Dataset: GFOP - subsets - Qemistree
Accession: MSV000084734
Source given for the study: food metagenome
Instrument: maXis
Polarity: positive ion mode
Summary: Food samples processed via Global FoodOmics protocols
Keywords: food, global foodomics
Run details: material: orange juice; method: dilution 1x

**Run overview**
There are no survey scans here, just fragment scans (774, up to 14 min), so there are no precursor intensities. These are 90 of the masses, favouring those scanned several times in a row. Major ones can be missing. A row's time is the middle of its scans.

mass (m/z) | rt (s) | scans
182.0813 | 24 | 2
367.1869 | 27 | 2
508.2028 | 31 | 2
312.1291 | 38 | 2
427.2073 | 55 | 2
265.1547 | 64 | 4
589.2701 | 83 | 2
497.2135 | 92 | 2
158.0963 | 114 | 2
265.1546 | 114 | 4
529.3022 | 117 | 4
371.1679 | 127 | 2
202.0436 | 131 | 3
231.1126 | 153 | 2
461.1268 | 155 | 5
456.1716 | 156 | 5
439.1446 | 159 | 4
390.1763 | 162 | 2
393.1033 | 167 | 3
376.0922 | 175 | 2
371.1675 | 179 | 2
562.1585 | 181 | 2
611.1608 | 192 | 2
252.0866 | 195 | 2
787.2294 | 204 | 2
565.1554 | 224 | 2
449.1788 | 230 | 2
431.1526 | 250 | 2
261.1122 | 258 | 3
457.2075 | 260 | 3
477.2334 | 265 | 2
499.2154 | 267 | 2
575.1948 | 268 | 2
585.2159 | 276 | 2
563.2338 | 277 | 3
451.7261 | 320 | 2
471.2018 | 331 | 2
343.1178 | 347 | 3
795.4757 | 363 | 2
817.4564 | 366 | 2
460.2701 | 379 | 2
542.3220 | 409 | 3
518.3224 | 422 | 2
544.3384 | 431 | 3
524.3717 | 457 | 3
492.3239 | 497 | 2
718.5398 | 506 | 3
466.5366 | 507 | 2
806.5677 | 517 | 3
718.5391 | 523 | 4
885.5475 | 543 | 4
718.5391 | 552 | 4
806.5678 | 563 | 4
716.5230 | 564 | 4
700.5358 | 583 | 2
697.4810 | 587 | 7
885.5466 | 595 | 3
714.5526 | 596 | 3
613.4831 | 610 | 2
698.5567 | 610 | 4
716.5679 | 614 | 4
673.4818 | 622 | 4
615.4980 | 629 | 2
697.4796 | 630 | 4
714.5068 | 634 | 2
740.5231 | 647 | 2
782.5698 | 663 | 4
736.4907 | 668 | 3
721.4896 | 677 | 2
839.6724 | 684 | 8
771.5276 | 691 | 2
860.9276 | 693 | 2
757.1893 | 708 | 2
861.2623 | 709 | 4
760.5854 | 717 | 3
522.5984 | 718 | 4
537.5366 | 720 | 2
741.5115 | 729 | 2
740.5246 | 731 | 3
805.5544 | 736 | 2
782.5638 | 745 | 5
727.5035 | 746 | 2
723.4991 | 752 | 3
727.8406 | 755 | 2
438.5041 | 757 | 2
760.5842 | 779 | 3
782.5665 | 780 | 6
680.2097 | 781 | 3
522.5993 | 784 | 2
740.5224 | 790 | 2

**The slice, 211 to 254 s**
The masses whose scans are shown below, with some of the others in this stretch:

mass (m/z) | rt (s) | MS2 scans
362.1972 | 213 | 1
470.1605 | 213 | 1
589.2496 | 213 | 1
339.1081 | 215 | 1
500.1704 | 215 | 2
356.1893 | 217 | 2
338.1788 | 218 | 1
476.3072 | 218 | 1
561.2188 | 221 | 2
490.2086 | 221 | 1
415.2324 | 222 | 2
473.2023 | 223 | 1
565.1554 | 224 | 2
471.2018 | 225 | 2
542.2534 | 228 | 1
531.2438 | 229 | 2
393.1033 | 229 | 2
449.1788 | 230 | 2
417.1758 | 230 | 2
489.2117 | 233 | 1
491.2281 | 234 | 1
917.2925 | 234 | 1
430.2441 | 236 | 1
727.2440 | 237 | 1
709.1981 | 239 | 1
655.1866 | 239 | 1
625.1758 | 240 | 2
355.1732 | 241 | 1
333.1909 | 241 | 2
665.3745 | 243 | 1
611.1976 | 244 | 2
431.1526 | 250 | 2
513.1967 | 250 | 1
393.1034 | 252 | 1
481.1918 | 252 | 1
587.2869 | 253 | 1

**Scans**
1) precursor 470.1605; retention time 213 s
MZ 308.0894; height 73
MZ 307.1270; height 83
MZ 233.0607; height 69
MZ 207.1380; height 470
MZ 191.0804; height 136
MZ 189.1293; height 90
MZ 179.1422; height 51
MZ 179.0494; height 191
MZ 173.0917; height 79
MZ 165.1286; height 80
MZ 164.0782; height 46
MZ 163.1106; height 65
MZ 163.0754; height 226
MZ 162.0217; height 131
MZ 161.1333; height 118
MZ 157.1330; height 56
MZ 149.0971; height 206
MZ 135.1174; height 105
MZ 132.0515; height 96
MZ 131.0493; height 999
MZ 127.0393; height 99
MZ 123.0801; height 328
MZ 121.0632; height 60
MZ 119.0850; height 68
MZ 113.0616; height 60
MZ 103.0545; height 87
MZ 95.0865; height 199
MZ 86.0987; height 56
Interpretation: Ion C20H28N3O8S+, likely [M+H]+ of C20H27N3O8S; structure open. Likely class: Carboxylic acids and derivatives. This scan alone may not settle the call.
Peaks:
95.0865 C7H11+
103.0545 C8H7+
119.0850 C9H11+
123.0801 C8H11O+
127.0393 C6H7O3+
131.0493 C9H7O+
135.1174 C10H15+
149.0971 C10H13O+
157.1330 C8H17N2O+
161.1333 C12H17+
162.0217 C5H8NO3S+
163.0754 C10H11O2+
173.0917 C7H13N2O3+
179.1422 C12H19O+
207.1380 C13H19O2+
233.0607 C16H9O2+
307.1270 C19H19N2S+
Structure candidates for C20H27N3O8S [M+H]+, most likely first:
COc1cc(C=CCSCC(NC(=O)CCC(N)C(=O)O)C(=O)NCC(=O)O)ccc1O, p=19%
COc1cc(C=CCNC(CCC(=O)NC(CS)C(=O)NCC(=O)O)C(=O)O)ccc1O (in silico), p=4%
not listed, p=77%

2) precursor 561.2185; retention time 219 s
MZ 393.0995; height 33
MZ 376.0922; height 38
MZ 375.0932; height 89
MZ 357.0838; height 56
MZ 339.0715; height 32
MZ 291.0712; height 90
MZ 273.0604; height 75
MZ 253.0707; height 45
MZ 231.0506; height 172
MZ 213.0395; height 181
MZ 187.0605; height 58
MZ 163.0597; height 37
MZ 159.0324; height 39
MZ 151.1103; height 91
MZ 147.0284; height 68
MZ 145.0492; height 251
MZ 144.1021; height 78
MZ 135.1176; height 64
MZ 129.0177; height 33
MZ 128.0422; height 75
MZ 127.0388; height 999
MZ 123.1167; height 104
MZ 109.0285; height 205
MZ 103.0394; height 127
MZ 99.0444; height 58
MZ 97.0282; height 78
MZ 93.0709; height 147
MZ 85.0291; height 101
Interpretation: Ion C25H37O14+, likely [M+H]+ of C25H36O14; structure open.
Peaks:
85.0291 C4H5O2+
97.0282 C5H5O2+
99.0444 C5H7O2+
103.0394 C4H7O3+
109.0285 C6H5O2+
123.1167 C9H15+
127.0388 C6H7O3+
135.1176 C10H15+
145.0492 C6H9O4+
147.0284 C5H7O5+
187.0605 C8H11O5+
213.0395 C9H9O6+
231.0506 C9H11O7+
253.0707 C12H13O6+
273.0604 C11H13O8+
291.0712 C11H15O9+
375.0932 C15H19O11+ (C10H18O3 lost)

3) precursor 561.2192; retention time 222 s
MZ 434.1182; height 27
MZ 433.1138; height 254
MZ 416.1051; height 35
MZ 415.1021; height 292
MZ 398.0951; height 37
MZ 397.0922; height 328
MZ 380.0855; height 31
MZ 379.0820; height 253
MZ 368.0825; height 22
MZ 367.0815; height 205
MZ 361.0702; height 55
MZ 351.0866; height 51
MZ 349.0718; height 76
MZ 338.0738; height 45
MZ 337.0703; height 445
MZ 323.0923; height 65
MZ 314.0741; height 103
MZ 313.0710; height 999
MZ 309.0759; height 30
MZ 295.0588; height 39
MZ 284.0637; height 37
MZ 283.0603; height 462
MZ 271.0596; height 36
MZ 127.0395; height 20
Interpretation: Ion formula C25H37O14+; adduct and structure open. This scan alone may not settle the call. Some main peaks are unassigned, so the spectrum may be mixed.

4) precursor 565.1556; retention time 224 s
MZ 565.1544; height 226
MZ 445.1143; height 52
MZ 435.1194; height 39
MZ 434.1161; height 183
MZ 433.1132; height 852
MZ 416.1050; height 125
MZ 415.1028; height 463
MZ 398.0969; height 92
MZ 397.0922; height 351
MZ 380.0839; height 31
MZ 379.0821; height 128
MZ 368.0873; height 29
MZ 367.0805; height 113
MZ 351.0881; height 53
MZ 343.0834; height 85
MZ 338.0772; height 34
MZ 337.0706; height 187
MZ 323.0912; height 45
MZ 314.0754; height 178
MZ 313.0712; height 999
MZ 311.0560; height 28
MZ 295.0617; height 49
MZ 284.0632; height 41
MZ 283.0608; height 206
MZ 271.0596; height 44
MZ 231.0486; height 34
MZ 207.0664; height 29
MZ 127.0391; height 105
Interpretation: Ion C26H29O14+, likely [M+H]+ of C26H28O14; structure open. Likely class: Flavonoids.
Peaks:
127.0391 C6H7O3+
271.0596 C15H11O5+
283.0608 C16H11O5+
313.0712 C17H13O6+
323.0912 C19H15O5+
337.0706 C19H13O6+
367.0805 C20H15O7+ (C6H14O7 lost)
397.0922 C21H17O8+ (C5H12O6 lost)
415.1028 C21H19O9+ (C5H10O5 lost)
433.1132 C21H21O10+ (C5H8O4 lost)
445.1143 C22H21O10+ (C4H8O4 lost)
565.1544 precursor
Structure candidates for C26H28O14 [M+H]+, most likely first:
Isovitexin 2''-O-arabinoside, O=c1cc(-c2ccc(O)cc2)oc2cc(O)c(C3OC(CO)C(O)C(O)C3OC3OCC(O)C(O)C3O)c(O)c12, p=10%
O=c1cc(-c2ccc(O)cc2)oc2c(C3OC(CO)C(O)C(O)C3OC3OCC(O)C(O)C3O)c(O)cc(O)c12, p=6%
O=c1cc(-c2ccc(O)cc2)oc2c(C3OC(CO)C(O)C(O)C3OC3OC(CO)C(O)C3O)c(O)cc(O)c12, p=4%
not listed, p=80%

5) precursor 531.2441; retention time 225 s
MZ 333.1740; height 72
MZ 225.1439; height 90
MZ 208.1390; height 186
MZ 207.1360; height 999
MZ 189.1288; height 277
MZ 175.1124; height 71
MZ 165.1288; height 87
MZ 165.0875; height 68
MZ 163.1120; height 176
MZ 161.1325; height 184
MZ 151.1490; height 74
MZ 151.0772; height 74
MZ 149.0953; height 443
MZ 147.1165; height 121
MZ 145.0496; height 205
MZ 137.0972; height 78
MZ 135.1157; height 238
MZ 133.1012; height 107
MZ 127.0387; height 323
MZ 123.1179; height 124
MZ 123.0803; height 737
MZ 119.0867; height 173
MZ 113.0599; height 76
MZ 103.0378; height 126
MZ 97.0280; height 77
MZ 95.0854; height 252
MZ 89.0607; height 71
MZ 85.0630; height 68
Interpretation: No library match. No confident formula. By mass alone: 163.1120 C11H15O+, 161.1325 C12H17+, 147.1165 C11H15+, 145.0496 C6H9O4+, 133.1012 C10H13+, 127.0387 C6H7O3+, 123.0803 C8H11O+, 113.0599 C6H9O2+, 95.0854 C7H11+.

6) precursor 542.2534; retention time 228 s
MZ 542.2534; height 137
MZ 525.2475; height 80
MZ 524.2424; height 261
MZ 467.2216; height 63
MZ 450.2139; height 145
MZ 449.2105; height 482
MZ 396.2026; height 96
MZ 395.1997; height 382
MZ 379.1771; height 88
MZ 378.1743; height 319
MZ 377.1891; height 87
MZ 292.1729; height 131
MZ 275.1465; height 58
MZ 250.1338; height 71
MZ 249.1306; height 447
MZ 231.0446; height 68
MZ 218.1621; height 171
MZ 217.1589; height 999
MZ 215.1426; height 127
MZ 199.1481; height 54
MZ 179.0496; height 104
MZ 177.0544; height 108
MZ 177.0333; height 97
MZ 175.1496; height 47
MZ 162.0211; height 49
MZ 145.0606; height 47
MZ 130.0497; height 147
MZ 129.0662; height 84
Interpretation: Ion C25H40N3O8S+, likely [M+H]+ of C25H39N3O8S; structure open. Likely class: Carboxylic acids and derivatives.
Peaks:
129.0662 C5H9N2O2+
130.0497 C5H8NO3+
145.0606 C5H9N2O3+
177.0544 C10H9O3+
179.0496 C13H7O+
199.1481 C15H19+
215.1426 C15H19O+
217.1589 C15H21O+
249.1306 C15H21OS+
275.1465 C17H23OS+
292.1729 C17H26NOS+
377.1891 C20H29N2O3S+ (C5H11NO5 lost)
378.1743 C20H28NO4S+ (C5H12N2O4 lost)
395.1997 C20H31N2O4S+ (C5H9NO4 lost)
449.2105 C23H33N2O5S+ (C2H7NO3 lost)
467.2216 C23H35N2O6S+ (C2H5NO2 lost)
524.2424 C25H38N3O7S+ (H2O lost)
542.2534 precursor

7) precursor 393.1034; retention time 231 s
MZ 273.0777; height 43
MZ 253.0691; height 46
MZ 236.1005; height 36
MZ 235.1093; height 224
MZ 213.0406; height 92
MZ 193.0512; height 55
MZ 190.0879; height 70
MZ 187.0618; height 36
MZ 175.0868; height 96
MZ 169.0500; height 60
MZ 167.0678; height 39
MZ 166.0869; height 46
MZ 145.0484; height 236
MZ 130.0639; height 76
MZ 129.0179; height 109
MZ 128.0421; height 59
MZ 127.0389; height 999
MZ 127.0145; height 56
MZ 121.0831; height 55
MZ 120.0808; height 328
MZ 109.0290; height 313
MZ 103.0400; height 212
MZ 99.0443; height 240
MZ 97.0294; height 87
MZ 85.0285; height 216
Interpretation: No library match. No confident formula. By mass alone: 127.0389 C6H7O3+, 120.0808 C8H10N+, 109.0290 C6H5O2+, 99.0443 C5H7O2+, 85.0285 C4H5O2+. Commonly read as 120.0808 (phenylalanine immonium), though other structures fit.

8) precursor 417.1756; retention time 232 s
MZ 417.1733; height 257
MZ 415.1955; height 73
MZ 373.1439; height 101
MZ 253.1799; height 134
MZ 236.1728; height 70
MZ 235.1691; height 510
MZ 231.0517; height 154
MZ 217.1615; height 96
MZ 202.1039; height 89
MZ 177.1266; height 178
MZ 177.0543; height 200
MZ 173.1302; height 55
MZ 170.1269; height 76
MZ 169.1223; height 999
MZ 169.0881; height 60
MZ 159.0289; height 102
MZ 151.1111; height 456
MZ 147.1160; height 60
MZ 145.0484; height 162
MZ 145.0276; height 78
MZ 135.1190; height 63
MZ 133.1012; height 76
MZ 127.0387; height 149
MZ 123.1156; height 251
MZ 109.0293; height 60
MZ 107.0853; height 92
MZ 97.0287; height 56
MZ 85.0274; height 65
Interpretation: Ion C19H29O10+, likely [M+H]+ of C19H28O10; structure open. This scan alone may not settle the call.
Peaks:
97.0287 C5H5O2+
107.0853 C8H11+
109.0293 C6H5O2+
127.0387 C6H7O3+
133.1012 C10H13+
145.0276 C9H5O2+
147.1160 C11H15+
151.1111 C10H15O+
159.0289 C6H7O5+
169.1223 C10H17O2+
177.0543 C10H9O3+
177.1266 C12H17O+
235.1691 C15H23O2+ (C4H6O8 lost)
253.1799 C15H25O3+ (C4H4O7 lost)
417.1733 precursor

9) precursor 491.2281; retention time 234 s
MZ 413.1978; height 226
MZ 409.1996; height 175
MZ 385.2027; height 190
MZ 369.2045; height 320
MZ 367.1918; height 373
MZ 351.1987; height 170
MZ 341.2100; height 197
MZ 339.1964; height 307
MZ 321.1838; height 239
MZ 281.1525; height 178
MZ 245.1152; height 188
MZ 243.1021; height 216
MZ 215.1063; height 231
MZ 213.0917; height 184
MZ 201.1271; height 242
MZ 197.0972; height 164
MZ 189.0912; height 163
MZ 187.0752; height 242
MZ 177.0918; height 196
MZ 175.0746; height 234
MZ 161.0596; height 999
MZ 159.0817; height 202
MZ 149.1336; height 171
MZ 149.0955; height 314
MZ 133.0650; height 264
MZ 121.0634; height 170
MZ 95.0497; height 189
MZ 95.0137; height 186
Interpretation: Ion C26H35O9+, likely [M+H]+ of C26H34O9; structure open.
Peaks:
95.0137 C5H3O2+
95.0497 C6H7O+
133.0650 C9H9O+
149.0955 C10H13O+
161.0596 C10H9O2+
175.0746 C11H11O2+
177.0918 C11H13O2+
187.0752 C12H11O2+
189.0912 C12H13O2+
201.1271 C14H17O+
213.0917 C14H13O2+
215.1063 C14H15O2+
243.1021 C15H15O3+
281.1525 C19H21O2+
321.1838 C22H25O2+ (C4H10O7 lost)
339.1964 C22H27O3+ (C4H8O6 lost)
341.2100 C22H29O3+ (C4H6O6 lost)
367.1918 C23H27O4+ (C3H8O5 lost)
409.1996 C25H29O5+
Structure candidates for C26H34O9 [M+H]+, most likely first:
Deacetylnomilinic acid, CC(C)(O)C1CC(=O)C2(C)C(CCC3(C)C(c4ccoc4)OC(=O)C4OC432)C1(C)C(O)CC(=O)O, p=28%
not listed, p=72%

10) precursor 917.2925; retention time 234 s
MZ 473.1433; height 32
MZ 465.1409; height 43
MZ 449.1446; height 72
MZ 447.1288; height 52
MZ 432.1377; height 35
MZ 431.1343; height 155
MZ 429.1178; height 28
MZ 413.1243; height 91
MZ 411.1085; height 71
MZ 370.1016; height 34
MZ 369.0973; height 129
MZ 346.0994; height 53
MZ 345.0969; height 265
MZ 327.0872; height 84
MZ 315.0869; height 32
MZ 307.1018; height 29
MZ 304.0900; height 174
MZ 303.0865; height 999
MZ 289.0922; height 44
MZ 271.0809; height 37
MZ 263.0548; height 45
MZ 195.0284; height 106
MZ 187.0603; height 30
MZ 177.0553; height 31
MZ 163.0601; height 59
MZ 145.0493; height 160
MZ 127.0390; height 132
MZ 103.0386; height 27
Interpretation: Ion formula C40H53O24+; adduct and structure open.
Peaks:
127.0390 C6H7O3+
145.0493 C6H9O4+
163.0601 C6H11O5+
195.0284 C9H7O5+
263.0548 C13H11O6+
289.0922 C12H17O8+
303.0865 C16H15O6+
327.0872 C18H15O6+
345.0969 C18H17O7+
369.0973 C20H17O7+
411.1085 C22H19O8+
413.1243 C22H21O8+
431.1343 C22H23O9+
447.1288 C22H23O10+
449.1446 C22H25O10+
465.1409 C22H25O11+

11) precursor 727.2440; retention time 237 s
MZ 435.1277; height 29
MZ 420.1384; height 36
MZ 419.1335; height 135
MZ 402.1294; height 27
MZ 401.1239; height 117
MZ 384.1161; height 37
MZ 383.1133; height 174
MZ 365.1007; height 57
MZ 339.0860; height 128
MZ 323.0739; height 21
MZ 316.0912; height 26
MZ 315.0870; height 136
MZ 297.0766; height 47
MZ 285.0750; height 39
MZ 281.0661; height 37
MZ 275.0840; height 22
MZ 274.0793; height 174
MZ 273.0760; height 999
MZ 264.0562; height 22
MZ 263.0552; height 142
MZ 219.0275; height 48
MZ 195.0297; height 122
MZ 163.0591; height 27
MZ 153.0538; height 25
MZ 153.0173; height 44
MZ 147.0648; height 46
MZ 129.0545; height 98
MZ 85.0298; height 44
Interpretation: Ion C33H43O18+, likely [M+H]+ of C33H42O18; structure open. Likely class: Flavonoids.
Peaks:
129.0545 C6H9O3+
147.0648 C6H11O4+
153.0173 C7H5O4+
195.0297 C9H7O5+
263.0552 C13H11O6+
273.0760 C15H13O5+
297.0766 C17H13O5+
315.0870 C17H15O6+
339.0860 C19H15O6+
365.1007 C21H17O6+
383.1133 C21H19O7+
401.1239 C21H21O8+
419.1335 C21H23O9+
Structure candidates for C33H42O18 [M+H]+, most likely first:
Naringin 6''-rhamnoside, CC1OC(OCC2OC(Oc3cc(O)c4c(c3)OC(c3ccc(O)cc3)CC4=O)C(OC3OC(C)C(O)C(O)C3O)C(O)C2O)C(O)C(O)C1O, p=16%
CC1OC(OC2C(OC3C(Oc4cc(O)c5c(c4)OC(c4ccc(O)cc4)CC5=O)OC(CO)C(O)C3O)OC(C)C(O)C2O)C(O)C(O)C1O (in silico), p=4%
not listed, p=80%

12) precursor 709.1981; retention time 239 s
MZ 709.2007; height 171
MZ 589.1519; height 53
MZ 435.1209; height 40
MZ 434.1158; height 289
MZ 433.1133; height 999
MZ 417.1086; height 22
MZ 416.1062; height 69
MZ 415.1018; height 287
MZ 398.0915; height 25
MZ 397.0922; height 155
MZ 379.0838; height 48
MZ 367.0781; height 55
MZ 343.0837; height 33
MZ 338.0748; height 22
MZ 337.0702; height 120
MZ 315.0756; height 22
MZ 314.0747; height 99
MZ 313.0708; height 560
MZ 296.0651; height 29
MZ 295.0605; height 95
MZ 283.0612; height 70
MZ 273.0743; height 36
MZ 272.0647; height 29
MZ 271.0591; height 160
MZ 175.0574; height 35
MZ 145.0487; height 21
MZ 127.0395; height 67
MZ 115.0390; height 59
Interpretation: Ion formula probably C32H37O18+.
Peaks:
115.0390 C5H7O3+
127.0395 C6H7O3+
271.0591 C15H11O5+
283.0612 C16H11O5+
295.0605 C17H11O5+
313.0708 C17H13O6+
337.0702 C19H13O6+
397.0922 C21H17O8+
415.1018 C21H19O9+
433.1133 C21H21O10+
709.2007 precursor

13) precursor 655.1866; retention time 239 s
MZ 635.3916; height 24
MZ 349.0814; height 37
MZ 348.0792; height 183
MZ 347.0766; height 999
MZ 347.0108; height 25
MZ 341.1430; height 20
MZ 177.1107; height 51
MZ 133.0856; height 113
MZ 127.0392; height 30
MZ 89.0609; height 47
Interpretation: Ion formula C29H35O17+; adduct and structure open. Likely class: Flavonoids.
Peaks:
133.0856 C6H13O3+
347.0766 C17H15O8+

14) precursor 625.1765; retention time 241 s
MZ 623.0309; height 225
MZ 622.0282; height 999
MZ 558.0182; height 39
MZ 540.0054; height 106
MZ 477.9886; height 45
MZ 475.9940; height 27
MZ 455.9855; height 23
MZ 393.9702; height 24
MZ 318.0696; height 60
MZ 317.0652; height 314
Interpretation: Ion formula C28H33O16+; adduct and structure open. Some main peaks are unassigned, so the spectrum may be mixed.

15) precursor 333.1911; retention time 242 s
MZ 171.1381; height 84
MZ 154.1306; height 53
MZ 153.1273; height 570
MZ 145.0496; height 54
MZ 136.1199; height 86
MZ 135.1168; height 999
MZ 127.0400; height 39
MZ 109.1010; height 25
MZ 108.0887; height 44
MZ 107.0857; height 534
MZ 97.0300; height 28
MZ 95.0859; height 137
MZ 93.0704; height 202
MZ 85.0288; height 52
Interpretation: Ion C16H29O7+, likely [M+H]+ of C16H28O7; structure open. Likely class: Prenol lipids.
Peaks:
85.0288 C4H5O2+
93.0704 C7H9+
95.0859 C7H11+
107.0857 C8H11+
135.1168 C10H15+ (C6H14O7 lost)
145.0496 C6H9O4+ (C10H20O3 lost)
153.1273 C10H17O+ (C6H12O6 lost)
171.1381 C10H19O2+ (C6H10O5 lost)

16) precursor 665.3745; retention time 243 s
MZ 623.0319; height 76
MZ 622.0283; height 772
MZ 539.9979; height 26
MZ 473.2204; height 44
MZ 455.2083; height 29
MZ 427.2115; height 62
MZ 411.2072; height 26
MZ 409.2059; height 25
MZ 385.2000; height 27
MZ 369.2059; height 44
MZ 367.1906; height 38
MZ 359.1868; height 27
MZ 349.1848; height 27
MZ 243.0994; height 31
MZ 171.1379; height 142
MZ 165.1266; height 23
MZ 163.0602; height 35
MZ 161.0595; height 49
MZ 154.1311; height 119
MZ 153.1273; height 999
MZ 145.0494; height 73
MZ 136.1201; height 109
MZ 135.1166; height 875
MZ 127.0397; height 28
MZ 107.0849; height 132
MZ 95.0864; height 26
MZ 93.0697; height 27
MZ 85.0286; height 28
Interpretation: Appears at about the same time as scan 15, and together they fit one molecule, C16H28O7, as [M+H]+ there and [2M+H]+ here. That would make the ion C32H57O14+.
Peaks:
107.0849 C8H11+
135.1166 C10H15+
145.0494 C6H9O4+
153.1273 C10H17O+
161.0595 C10H9O2+
171.1379 C10H19O2+

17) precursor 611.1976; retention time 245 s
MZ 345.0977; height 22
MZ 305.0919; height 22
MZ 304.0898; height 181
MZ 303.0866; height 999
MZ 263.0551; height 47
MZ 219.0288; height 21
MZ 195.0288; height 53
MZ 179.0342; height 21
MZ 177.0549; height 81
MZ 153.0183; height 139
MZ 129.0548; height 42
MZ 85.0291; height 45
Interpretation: Tentatively Hesperidin, COc1ccc(C2CC(=O)c3c(O)cc(OC4OC(COC5OC(C)C(O)C(O)C5O)C(O)C(O)C4O)cc3O2)cc1O or a related isomer (C28H34O15, [M+H]+). Likely class: Flavonoids.
Peaks:
85.0291 C4H5O2+
129.0548 C6H9O3+
153.0183 C7H5O4+
177.0549 C10H9O3+
195.0288 C9H7O5+
263.0551 C13H11O6+
303.0866 C16H15O6+

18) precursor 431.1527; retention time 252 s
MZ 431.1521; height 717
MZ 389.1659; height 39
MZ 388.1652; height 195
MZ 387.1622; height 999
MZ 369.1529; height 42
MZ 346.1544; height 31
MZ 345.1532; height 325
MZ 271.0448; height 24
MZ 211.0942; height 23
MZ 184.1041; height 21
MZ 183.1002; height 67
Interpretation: Ion C17H28NaO11+, likely [M+Na]+ of C17H28O11; structure open.
Peaks:
345.1532 C14H26NaO8+ (C3H2O3 lost)
369.1529 C16H26NaO8+ (CH2O3 lost)
387.1622 C16H28NaO9+ (CO2 lost)
431.1521 precursor

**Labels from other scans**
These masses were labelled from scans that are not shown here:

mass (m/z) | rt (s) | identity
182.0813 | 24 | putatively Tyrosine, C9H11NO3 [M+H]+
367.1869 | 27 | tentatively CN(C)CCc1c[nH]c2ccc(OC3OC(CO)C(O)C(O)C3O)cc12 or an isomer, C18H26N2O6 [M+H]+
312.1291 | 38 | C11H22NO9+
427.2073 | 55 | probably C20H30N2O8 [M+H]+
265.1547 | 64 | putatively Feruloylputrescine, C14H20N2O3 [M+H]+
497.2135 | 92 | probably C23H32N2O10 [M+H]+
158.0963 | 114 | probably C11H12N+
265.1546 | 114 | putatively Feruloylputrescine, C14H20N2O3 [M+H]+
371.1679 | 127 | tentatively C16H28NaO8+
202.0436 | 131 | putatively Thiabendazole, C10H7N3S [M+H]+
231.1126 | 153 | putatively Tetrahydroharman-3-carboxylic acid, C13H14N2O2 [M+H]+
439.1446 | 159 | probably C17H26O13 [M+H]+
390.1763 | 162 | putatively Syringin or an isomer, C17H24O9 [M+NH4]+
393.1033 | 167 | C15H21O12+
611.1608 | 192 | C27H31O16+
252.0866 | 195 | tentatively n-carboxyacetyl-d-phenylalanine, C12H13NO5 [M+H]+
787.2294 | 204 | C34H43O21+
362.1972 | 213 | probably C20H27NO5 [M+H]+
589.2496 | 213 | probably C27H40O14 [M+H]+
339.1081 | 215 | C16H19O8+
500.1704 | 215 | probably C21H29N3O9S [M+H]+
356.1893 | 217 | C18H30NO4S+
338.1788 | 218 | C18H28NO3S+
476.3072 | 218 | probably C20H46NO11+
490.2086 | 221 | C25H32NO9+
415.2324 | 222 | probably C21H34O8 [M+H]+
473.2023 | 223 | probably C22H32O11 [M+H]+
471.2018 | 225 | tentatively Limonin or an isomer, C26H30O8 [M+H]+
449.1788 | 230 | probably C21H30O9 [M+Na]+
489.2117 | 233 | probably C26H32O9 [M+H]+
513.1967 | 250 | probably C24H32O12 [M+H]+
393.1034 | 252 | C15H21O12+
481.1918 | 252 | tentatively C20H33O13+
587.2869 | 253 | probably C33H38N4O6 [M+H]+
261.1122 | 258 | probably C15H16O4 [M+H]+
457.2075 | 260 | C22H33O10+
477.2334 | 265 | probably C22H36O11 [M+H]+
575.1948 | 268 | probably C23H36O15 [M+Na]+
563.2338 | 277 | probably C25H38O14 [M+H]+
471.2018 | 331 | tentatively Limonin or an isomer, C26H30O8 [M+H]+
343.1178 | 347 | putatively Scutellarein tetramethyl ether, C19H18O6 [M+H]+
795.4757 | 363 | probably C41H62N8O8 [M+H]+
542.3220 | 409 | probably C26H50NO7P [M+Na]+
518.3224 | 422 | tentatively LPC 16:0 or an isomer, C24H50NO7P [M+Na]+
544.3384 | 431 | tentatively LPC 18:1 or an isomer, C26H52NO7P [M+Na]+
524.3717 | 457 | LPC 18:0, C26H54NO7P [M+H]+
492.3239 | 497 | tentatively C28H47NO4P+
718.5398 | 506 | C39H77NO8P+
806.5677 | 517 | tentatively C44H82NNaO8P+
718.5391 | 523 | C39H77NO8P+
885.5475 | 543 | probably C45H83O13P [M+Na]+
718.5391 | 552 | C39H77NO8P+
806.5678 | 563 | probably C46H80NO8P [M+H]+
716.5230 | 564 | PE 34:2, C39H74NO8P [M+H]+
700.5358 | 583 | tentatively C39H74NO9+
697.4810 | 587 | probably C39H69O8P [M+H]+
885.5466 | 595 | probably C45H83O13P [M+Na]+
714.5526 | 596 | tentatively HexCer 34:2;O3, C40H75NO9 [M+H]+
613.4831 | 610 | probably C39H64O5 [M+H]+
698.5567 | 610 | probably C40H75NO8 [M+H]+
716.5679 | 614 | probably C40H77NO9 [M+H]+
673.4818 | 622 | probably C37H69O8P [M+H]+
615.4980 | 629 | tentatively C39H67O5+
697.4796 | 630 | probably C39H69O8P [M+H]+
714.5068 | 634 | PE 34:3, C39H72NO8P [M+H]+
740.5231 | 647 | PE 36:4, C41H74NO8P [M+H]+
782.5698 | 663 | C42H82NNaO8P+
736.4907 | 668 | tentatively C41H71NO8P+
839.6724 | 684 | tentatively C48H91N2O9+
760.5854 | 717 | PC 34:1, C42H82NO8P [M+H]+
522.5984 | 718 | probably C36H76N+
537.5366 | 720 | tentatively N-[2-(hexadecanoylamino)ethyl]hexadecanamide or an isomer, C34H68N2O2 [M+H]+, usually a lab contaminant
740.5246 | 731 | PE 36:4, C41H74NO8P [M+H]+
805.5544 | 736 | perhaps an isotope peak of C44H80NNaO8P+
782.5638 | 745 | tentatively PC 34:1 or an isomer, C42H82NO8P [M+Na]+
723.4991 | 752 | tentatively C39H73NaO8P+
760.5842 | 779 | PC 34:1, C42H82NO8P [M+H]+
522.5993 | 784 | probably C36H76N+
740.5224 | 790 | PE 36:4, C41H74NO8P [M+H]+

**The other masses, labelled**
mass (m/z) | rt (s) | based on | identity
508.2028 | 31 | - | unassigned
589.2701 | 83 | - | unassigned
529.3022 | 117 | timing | probably [2M+H]+ of the molecule that gives 265.1546 (putatively Feruloylputrescine)
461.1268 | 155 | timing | probably [M+Na]+ of the molecule that gives 439.1446 (C17H26O13)
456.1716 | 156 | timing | probably [M+NH4]+ of the molecule that gives 439.1446 (C17H26O13)
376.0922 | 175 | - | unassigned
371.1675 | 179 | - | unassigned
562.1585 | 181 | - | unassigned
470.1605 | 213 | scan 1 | probably C20H27N3O8S [M+H]+
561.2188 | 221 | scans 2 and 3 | probably C25H36O14 [M+H]+
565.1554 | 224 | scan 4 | probably C26H28O14 [M+H]+
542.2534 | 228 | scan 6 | probably C25H39N3O8S [M+H]+
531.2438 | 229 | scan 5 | unassigned
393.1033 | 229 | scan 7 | unassigned
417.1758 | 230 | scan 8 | probably C19H28O10 [M+H]+
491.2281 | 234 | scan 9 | probably C26H34O9 [M+H]+
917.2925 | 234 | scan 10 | C40H53O24+
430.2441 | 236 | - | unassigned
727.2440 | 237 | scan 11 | probably C33H42O18 [M+H]+
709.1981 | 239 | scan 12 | tentatively C32H37O18+
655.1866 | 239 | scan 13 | C29H35O17+
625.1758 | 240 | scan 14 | probably C28H33O16+ (the spectrum may be mixed)
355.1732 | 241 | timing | probably [M+Na]+ of the molecule that gives 333.1909 (C16H28O7)
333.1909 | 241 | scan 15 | probably C16H28O7 [M+H]+
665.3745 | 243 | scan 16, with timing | probably [2M+H]+ of the molecule that gives 333.1909 (C16H28O7)
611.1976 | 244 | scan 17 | tentatively Hesperidin or an isomer, C28H34O15 [M+H]+
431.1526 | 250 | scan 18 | probably C17H28O11 [M+Na]+
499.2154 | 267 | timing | probably [M+Na]+ of the molecule that gives 477.2334 (C22H36O11)
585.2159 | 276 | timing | probably [M+Na]+ of the molecule that gives 563.2338 (C25H38O14)
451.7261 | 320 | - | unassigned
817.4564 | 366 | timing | probably [M+Na]+ of the molecule that gives 795.4757 (C41H62N8O8)
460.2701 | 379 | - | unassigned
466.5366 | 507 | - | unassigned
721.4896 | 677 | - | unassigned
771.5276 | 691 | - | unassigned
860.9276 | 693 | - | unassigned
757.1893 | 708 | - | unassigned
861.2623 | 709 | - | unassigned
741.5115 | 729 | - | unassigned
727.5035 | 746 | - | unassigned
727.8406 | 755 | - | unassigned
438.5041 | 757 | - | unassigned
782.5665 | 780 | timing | probably [M+Na]+ of the molecule that gives 760.5842 (PC 34:1)
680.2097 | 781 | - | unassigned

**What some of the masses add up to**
- At 114 s, 2 masses probably come from one molecule, putatively Feruloylputrescine (C14H20N2O3): 265.1546 [M+H]+ and 529.3022 [2M+H]+.
- At 159 s, 3 masses probably come from one molecule, C17H26O13: 439.1446 [M+H]+, 461.1268 [M+Na]+ and 456.1716 [M+NH4]+.
- At 241 s, 3 masses probably come from one molecule, C16H28O7: 333.1909 [M+H]+, 355.1732 [M+Na]+ and 665.3745 [2M+H]+.
- At 265 s, 2 masses probably come from one molecule, C22H36O11: 477.2334 [M+H]+ and 499.2154 [M+Na]+.
- At 277 s, 2 masses probably come from one molecule, C25H38O14: 563.2338 [M+H]+ and 585.2159 [M+Na]+.
- At 363 s, 2 masses probably come from one molecule, C41H62N8O8: 795.4757 [M+H]+ and 817.4564 [M+Na]+.
- At 779 s, 2 masses probably come from one molecule, PC 34:1 (C42H82NO8P): 760.5842 [M+H]+ and 782.5665 [M+Na]+.